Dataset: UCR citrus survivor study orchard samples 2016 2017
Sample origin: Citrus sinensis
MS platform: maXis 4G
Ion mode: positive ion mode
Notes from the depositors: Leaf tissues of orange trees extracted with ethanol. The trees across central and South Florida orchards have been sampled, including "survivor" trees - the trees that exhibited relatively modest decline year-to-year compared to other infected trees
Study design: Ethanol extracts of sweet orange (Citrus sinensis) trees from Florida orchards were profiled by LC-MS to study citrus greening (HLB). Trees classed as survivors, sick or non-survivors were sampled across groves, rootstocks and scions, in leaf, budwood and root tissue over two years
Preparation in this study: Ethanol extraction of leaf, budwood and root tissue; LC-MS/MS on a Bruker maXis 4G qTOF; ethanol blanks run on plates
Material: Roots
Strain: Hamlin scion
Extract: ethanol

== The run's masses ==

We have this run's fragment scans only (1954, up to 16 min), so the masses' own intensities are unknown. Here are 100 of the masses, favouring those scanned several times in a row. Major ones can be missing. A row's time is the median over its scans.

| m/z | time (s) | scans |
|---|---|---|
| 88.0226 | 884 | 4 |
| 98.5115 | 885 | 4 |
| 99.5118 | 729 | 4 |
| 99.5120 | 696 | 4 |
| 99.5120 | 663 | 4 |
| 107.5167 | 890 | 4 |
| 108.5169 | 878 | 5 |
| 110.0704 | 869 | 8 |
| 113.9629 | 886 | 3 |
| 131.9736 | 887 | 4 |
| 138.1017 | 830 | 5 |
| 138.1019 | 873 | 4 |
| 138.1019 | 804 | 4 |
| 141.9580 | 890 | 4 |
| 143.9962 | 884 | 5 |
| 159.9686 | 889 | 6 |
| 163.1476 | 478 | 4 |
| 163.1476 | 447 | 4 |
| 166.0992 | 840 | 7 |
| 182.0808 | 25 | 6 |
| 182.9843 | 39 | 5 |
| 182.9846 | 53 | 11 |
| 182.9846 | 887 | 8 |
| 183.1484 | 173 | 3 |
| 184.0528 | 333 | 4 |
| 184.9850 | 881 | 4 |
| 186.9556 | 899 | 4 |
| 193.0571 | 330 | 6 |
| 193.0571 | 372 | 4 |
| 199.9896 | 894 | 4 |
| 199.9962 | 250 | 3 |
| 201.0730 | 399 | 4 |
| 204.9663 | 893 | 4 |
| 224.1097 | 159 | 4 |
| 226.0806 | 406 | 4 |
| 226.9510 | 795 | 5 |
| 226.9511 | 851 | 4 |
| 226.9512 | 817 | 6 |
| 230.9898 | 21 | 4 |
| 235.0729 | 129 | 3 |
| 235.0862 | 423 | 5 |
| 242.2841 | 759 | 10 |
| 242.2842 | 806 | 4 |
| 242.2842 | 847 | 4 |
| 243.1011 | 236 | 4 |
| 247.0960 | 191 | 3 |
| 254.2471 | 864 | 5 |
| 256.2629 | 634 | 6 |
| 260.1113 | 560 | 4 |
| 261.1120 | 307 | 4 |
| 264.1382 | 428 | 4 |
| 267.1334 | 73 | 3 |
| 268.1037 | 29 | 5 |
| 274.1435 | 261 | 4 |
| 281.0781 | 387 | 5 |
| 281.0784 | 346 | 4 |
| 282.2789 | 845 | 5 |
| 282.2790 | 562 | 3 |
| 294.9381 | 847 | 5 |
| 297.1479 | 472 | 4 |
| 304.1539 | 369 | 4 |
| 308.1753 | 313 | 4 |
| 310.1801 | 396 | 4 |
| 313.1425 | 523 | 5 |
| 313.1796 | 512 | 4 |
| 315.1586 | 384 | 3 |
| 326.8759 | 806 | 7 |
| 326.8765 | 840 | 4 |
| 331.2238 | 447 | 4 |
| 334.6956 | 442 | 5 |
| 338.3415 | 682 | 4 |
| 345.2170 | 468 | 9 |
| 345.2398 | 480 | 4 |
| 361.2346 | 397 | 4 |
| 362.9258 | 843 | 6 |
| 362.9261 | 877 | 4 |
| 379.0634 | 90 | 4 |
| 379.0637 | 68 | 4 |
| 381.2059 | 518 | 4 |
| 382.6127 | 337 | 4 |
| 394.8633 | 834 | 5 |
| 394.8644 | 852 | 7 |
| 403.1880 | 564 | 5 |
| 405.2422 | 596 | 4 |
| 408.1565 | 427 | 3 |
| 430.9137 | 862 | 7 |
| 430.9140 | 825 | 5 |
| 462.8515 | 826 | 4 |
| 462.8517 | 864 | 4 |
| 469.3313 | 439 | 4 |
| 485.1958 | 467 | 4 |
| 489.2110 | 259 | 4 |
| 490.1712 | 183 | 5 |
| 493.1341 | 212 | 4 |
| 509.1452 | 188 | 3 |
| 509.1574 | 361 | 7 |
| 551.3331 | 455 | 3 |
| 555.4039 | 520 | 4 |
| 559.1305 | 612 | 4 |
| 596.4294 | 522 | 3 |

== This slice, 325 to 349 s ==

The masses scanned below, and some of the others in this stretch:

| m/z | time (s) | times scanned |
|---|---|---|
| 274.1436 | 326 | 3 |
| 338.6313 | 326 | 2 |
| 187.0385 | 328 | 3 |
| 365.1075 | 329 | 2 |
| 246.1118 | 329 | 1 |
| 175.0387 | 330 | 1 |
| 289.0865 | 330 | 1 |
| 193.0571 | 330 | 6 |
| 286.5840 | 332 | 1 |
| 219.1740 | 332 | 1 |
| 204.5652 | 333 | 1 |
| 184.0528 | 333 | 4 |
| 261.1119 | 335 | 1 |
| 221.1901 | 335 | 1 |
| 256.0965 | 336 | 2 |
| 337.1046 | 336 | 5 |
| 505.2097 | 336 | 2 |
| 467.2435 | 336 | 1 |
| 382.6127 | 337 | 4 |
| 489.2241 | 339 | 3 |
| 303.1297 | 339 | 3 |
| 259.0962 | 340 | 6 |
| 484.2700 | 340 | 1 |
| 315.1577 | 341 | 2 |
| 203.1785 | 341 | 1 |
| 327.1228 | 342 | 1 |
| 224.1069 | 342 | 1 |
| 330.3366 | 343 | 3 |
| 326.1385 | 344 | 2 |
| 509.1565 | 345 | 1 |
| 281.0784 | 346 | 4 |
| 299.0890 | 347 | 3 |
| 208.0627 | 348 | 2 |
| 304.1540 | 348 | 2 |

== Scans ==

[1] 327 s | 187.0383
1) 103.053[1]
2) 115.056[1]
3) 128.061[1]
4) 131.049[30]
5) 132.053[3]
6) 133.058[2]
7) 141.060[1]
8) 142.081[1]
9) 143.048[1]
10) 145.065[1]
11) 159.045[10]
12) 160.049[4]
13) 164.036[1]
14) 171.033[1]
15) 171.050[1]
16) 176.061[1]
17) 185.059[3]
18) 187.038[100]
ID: Likely formula C11H6O3 ([M+H]+, ion C11H7O3+). A better scan would help confirm this. Estimated probability 0.81.
Structure candidates for C11H6O3 [M+H]+, most likely first: angelicin, O=c1ccc2ccc3occc3c2o1, p=0.18; Pseudoisopsoralen, O=c1ccc2ccc3ccoc3c2o1, p=0.09; Psoralen, O=c1ccc2cc3ccoc3cc2o1, p=0.07; pyrano[3,2-b][1]benzofuran-2-one, O=c1ccc2oc3ccccc3c2o1, p=0.07; furo[2,3-f]chromen-9-one, O=c1ccoc2ccc3ccoc3c12, p=0.06; none of these, p=0.53
Annotated peaks: 187.038: C11H7O3+ (precursor); 143.048: C10H7O+; 131.049: C9H7O+; 103.053: C8H7+

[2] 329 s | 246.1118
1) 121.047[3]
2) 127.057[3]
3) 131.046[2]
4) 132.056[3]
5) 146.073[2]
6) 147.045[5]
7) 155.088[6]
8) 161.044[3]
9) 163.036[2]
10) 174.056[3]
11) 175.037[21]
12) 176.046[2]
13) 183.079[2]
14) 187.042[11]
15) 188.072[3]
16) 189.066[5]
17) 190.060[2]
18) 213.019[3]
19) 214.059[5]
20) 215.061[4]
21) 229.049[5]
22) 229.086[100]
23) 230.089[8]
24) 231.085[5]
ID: Composition C14H16NO3+; not identified further. Another ion of the same compound would help confirm this. Estimated probability 0.95.
Annotated peaks: 229.086: C14H13O3+; 175.037: C10H7O3+; 147.045: C9H7O2+

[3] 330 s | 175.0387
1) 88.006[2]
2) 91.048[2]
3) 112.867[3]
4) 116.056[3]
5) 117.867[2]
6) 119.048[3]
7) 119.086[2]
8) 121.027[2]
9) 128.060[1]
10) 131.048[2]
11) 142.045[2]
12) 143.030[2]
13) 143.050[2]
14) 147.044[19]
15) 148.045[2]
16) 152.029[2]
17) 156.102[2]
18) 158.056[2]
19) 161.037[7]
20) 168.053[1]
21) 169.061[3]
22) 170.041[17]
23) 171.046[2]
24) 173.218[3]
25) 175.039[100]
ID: Likely formula C10H6O3 ([M+H]+, ion C10H7O3+).

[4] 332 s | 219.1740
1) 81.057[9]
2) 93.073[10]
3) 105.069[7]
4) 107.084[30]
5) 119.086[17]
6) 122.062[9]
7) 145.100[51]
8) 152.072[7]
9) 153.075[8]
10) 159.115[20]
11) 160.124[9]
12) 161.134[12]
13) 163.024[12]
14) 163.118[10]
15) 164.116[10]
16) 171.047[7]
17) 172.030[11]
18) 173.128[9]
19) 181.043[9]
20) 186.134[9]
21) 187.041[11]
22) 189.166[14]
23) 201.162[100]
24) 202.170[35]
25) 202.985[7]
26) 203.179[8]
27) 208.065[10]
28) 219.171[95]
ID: Precursor loses H2O to 201.162. Candidate ion formulas, none certain: C15H23O+ 0.95. Assuming C15H23O+: assigned product ions: 201.162 C15H21+, 145.100 C11H13+, 119.086 C9H11+, 107.084 C8H11+, 105.069 C8H9+.

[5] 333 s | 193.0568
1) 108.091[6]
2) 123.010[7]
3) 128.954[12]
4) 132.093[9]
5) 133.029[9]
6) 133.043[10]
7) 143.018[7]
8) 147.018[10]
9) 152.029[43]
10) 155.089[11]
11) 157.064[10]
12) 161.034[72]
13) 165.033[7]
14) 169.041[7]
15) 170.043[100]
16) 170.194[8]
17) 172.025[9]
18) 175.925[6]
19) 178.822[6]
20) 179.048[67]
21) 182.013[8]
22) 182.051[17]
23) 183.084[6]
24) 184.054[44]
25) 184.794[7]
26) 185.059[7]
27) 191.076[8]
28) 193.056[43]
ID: Probably not a sample metabolite as such: calcium adduct ion, CaC6H17O2S+. Estimated probability 0.65.

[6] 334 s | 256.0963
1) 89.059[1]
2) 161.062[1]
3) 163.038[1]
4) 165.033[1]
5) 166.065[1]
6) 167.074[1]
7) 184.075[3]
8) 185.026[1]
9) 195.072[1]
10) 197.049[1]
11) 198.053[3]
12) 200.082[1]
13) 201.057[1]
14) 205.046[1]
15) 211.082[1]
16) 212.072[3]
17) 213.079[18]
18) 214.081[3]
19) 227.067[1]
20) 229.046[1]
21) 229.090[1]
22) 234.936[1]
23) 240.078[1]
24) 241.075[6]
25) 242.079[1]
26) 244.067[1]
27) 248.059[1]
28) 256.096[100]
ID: Likely formula C15H13NO3 ([M+H]+, ion C15H14NO3+). Estimated probability 0.93.
Annotated peaks: 256.096: C15H14NO3+ (precursor); 212.072: C13H10NO2+; 198.053: C12H8NO2+; 184.075: C12H10NO+; 166.065: C12H8N+; 163.038: C9H7O3+

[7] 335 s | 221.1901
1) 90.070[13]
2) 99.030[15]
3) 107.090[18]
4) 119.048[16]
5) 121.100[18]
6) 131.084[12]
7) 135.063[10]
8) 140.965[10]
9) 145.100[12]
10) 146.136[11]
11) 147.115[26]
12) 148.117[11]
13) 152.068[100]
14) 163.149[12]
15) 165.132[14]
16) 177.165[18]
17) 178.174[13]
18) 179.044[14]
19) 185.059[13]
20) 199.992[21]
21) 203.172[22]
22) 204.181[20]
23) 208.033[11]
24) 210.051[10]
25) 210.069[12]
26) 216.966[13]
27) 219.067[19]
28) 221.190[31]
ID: Ion formula probably C15H25O+. Some main peaks are unassigned, so the spectrum may be mixed.

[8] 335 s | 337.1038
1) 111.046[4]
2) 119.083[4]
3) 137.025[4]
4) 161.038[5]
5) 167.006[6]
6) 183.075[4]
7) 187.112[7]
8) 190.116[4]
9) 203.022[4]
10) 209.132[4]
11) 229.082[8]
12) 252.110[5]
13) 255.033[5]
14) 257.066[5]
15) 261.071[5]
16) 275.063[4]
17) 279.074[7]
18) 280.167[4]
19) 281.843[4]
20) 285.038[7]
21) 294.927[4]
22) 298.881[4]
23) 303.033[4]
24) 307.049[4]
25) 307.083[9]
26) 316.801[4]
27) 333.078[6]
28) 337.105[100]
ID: Ion formula probably C18H18NaO5+. Another ion of the same compound would help confirm this.

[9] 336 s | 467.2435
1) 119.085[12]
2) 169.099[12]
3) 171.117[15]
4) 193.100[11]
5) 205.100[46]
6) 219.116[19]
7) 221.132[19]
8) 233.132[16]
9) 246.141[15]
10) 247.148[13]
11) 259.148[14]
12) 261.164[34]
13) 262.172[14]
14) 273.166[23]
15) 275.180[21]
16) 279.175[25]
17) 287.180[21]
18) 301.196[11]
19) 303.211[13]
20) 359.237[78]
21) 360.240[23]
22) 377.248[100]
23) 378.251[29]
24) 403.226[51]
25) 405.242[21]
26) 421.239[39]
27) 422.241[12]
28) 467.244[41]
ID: Ion formula probably C28H35O6+. Estimated probability 0.55.
Annotated peaks: 467.244: C28H35O6+ (precursor); 421.239: C27H33O4+; 405.242: C27H33O3+; 403.226: C27H31O3+; 377.248: C26H33O2+; 359.237: C26H31O+; 303.211: C23H27+; 301.196: C23H25+; 287.180: C22H23+; 279.175: C20H23O+; 275.180: C21H23+; 261.164: C20H21+; 259.148: C20H19+; 247.148: C19H19+; 233.132: C18H17+; 221.132: C17H17+; 219.116: C17H15+; 205.100: C16H13+; 193.100: C15H13+; 171.117: C13H15+; 119.085: C9H11+

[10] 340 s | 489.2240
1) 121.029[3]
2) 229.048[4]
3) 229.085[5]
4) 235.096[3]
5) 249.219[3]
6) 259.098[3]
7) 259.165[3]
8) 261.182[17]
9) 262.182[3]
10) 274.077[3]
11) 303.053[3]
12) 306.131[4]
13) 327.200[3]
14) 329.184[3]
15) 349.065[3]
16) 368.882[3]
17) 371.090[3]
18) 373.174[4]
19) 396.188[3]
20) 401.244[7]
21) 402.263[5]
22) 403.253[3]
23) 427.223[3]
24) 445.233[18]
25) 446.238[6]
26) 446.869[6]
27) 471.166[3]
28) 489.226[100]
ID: Likely formula C28H34O6 ([M+Na]+, ion C28H34NaO6+). A better scan would help confirm this. Estimated probability 0.81.
Annotated peaks: 489.226: C28H34NaO6+ (precursor); 445.233: C27H34NaO4+; 427.223: C27H32NaO3+; 373.174: C23H26NaO3+; 329.184: C22H26NaO+; 259.165: C15H24NaO2+; 259.098: C15H15O4+; 235.096: C13H15O4+; 229.085: C14H13O3+; 121.029: C7H5O2+

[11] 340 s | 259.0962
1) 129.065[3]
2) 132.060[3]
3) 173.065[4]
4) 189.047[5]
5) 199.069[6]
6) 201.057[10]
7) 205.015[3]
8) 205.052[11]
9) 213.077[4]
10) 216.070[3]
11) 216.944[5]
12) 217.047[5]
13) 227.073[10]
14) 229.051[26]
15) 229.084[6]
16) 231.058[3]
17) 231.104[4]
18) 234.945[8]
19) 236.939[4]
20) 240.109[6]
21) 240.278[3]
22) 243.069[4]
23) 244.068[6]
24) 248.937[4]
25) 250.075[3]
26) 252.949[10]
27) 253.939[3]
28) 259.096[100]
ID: Ion formula probably C15H15O4+.

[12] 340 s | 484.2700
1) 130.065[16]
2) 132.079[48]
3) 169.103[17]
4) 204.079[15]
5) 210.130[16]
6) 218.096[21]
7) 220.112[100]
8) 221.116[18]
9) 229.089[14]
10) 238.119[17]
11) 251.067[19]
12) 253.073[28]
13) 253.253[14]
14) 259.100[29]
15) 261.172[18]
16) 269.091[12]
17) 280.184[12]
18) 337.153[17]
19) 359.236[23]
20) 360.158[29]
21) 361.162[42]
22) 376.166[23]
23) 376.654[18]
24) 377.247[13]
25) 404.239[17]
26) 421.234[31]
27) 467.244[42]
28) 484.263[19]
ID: Elutes with scan 10, and the two masses fit one molecule, C28H34O6, as [M+Na]+ there and [M+NH4]+ here. The ion is then C28H38NO6+.
Annotated peaks: 484.263: C28H38NO6+ (precursor); 467.244: C28H35O6+; 421.234: C27H33O4+; 404.239: C23H34NO5+; 377.247: C26H33O2+; 361.162: C20H25O6+; 359.236: C26H31O+; 220.112: C16H14N+; 218.096: C16H12N+; 204.079: C15H10N+

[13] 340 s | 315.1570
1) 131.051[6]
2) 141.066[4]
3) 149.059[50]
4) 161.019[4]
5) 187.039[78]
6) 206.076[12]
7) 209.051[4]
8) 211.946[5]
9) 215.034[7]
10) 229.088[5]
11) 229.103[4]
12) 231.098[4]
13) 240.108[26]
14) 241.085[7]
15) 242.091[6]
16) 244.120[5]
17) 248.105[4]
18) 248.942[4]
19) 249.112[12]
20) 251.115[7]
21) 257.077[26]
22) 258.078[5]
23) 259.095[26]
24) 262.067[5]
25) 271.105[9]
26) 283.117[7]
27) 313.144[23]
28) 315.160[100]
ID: Composition C19H23O4+; not identified further. A better scan would help confirm this. Estimated probability 0.91.
Annotated peaks: 315.160: C19H23O4+ (precursor); 259.095: C15H15O4+; 249.112: C14H17O4+; 241.085: C15H13O3+; 229.103: C18H13+; 215.034: C12H7O4+; 187.039: C11H7O3+; 149.059: C9H9O2+

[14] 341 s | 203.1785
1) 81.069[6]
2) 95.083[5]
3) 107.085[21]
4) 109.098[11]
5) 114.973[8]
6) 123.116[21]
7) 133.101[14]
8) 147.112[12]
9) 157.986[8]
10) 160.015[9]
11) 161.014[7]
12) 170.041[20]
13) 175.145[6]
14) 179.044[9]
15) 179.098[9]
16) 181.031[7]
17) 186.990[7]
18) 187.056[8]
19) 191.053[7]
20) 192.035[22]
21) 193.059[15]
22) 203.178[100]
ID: Composition C15H23+; not identified further. A better scan would help confirm this.

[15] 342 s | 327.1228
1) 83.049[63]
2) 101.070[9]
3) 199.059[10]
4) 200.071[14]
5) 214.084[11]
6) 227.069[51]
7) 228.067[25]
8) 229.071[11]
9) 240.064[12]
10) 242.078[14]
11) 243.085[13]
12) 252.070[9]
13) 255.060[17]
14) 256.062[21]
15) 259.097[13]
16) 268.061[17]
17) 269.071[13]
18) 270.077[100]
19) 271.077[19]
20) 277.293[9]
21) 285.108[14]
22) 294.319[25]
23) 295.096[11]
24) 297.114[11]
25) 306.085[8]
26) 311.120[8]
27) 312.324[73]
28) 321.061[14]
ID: Ion formula probably C19H19O5+. A better scan would help confirm this.

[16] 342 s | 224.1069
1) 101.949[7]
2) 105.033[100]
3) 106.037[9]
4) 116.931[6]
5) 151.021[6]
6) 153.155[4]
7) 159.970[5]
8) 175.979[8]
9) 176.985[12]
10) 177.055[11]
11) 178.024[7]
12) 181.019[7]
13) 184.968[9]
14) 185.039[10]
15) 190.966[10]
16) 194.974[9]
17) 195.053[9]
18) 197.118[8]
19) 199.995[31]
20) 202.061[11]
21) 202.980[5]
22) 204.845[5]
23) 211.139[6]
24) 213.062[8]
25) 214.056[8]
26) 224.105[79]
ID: Likely formula C15H13NO ([M+H]+, ion C15H14NO+). A better scan would help confirm this. Estimated probability 0.84.
Structure candidates, most likely first: Benzamide, N-[(2S)-2-hydroxy-2-phenylethyl]-, O=C(NCC(O)c1ccccc1)c1ccccc1 as [M+H-H2O]+, p=0.04; 2,3-dihydroindol-1-yl(phenyl)methanone, O=C(c1ccccc1)N1CCc2ccccc21 as [M+H]+, p=0.04; 2,5-diphenyl-4,5-dihydro-1,3-oxazole, c1ccc(C2=NCC(c3ccccc3)O2)cc1 as [M+H]+, p=0.03; none of these, p=0.89
Annotated peaks: 224.105: C15H14NO+ (precursor); 105.033: C7H5O+

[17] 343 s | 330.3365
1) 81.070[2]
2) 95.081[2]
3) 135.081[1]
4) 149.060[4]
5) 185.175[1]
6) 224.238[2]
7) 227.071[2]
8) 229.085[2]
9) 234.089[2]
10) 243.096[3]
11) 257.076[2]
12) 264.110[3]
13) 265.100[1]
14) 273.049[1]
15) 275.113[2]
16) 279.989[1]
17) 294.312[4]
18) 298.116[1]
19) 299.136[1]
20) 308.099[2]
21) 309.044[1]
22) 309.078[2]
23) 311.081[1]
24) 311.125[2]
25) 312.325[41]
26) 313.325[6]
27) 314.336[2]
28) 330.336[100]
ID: Composition C20H44NO2+; not identified further. Estimated probability 0.91.
Annotated peaks: 330.336: C20H44NO2+ (precursor); 312.325: C20H42NO+; 81.070: C6H9+

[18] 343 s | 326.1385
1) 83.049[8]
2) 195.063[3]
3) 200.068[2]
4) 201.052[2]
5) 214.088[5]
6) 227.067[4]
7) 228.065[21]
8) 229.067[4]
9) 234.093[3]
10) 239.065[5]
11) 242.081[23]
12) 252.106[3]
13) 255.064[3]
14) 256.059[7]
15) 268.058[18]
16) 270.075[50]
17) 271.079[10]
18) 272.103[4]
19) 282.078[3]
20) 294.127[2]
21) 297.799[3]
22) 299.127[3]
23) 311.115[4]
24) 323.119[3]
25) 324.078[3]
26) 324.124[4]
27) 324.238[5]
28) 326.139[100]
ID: Likely formula C19H19NO4 ([M+H]+, ion C19H20NO4+). Estimated probability 0.90.
Structure candidates for C19H19NO4 [M+H]+, most likely first: Glycocitrine-I, CC(C)=CCc1c(O)cc(O)c2c(=O)c3cccc(O)c3n(C)c12, p=0.06; Buxifoliadine C, COc1cc2[nH]c3c(O)cccc3c(=O)c2c(O)c1CC=C(C)C, p=0.05; none of these, p=0.89
Annotated peaks: 326.139: C19H20NO4+ (precursor); 299.127: C18H19O4+; 282.078: C16H12NO4+; 270.075: C15H12NO4+; 268.058: C15H10NO4+; 256.059: C14H10NO4+; 255.064: C15H11O4+; 242.081: C14H12NO3+; 234.093: C16H12NO+; 228.065: C13H10NO3+; 214.088: C13H12NO2+; 83.049: C5H7O+

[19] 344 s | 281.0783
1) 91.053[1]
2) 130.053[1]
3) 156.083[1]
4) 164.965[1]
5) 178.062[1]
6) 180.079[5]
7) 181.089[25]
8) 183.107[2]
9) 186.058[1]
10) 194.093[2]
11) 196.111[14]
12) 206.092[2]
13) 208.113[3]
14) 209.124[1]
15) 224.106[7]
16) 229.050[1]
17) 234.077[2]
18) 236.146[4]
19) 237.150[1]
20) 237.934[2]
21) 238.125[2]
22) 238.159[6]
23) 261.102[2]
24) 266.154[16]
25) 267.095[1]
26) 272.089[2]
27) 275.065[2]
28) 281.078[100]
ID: Ion formula probably C15H14NaO4+. A better scan would help confirm this.

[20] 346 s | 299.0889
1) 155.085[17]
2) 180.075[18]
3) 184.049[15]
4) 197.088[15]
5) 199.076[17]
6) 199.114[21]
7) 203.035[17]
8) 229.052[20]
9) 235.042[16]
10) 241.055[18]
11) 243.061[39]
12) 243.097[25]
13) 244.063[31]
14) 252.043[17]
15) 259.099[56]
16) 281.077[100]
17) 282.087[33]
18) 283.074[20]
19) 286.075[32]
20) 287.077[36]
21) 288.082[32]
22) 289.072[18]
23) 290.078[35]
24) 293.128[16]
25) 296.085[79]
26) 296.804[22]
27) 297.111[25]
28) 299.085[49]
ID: Ion formula probably C15H16NaO5+. Some main peaks are unassigned, so the spectrum may be mixed.

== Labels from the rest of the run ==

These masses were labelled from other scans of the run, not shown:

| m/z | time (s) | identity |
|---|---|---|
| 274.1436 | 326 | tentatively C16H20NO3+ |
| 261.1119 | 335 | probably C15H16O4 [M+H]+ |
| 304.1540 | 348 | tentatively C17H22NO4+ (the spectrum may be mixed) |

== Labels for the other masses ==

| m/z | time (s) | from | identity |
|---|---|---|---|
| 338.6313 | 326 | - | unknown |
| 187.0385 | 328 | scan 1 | probably C11H6O3 [M+H]+ |
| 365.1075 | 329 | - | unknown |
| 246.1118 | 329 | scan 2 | probably C14H16NO3+ |
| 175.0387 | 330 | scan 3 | probably C10H6O3 [M+H]+ |
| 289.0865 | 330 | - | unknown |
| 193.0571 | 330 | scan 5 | probably a calcium adduct ion |
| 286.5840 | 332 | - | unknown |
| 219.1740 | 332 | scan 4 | unknown |
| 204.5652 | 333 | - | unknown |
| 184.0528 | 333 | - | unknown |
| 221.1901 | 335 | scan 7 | tentatively C15H25O+ (the spectrum may be mixed) |
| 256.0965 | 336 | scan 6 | probably C15H13NO3 [M+H]+ |
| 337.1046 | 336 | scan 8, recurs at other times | tentatively C18H18NaO5+ (perhaps background, or a peak's tail) |
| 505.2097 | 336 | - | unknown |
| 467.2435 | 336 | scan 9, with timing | probably [M+H]+ of the molecule that gives 489.2241 (C28H34O6) |
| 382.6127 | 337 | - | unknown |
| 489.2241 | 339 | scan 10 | probably C28H34O6 [M+Na]+ |
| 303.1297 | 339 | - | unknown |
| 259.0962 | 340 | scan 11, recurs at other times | tentatively C15H15O4+ (perhaps background, or a peak's tail) |
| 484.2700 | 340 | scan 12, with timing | probably [M+NH4]+ of the molecule that gives 489.2241 (C28H34O6) |
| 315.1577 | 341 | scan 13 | probably C19H23O4+ |
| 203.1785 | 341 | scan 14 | probably C15H23+ |
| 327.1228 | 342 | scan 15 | tentatively C19H19O5+ |
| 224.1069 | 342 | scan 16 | probably C15H13NO [M+H]+ |
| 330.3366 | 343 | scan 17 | C20H44NO2+ |
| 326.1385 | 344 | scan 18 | probably C19H19NO4 [M+H]+ |
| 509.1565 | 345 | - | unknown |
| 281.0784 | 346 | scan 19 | tentatively C15H14NaO4+ |
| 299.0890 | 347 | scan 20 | tentatively C15H16NaO5+ (the spectrum may be mixed) |
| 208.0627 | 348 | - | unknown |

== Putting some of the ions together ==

- At 339 s, 3 masses probably come from one molecule, C28H34O6: 489.2241 [M+Na]+, 467.2435 [M+H]+ and 484.2700 [M+NH4]+.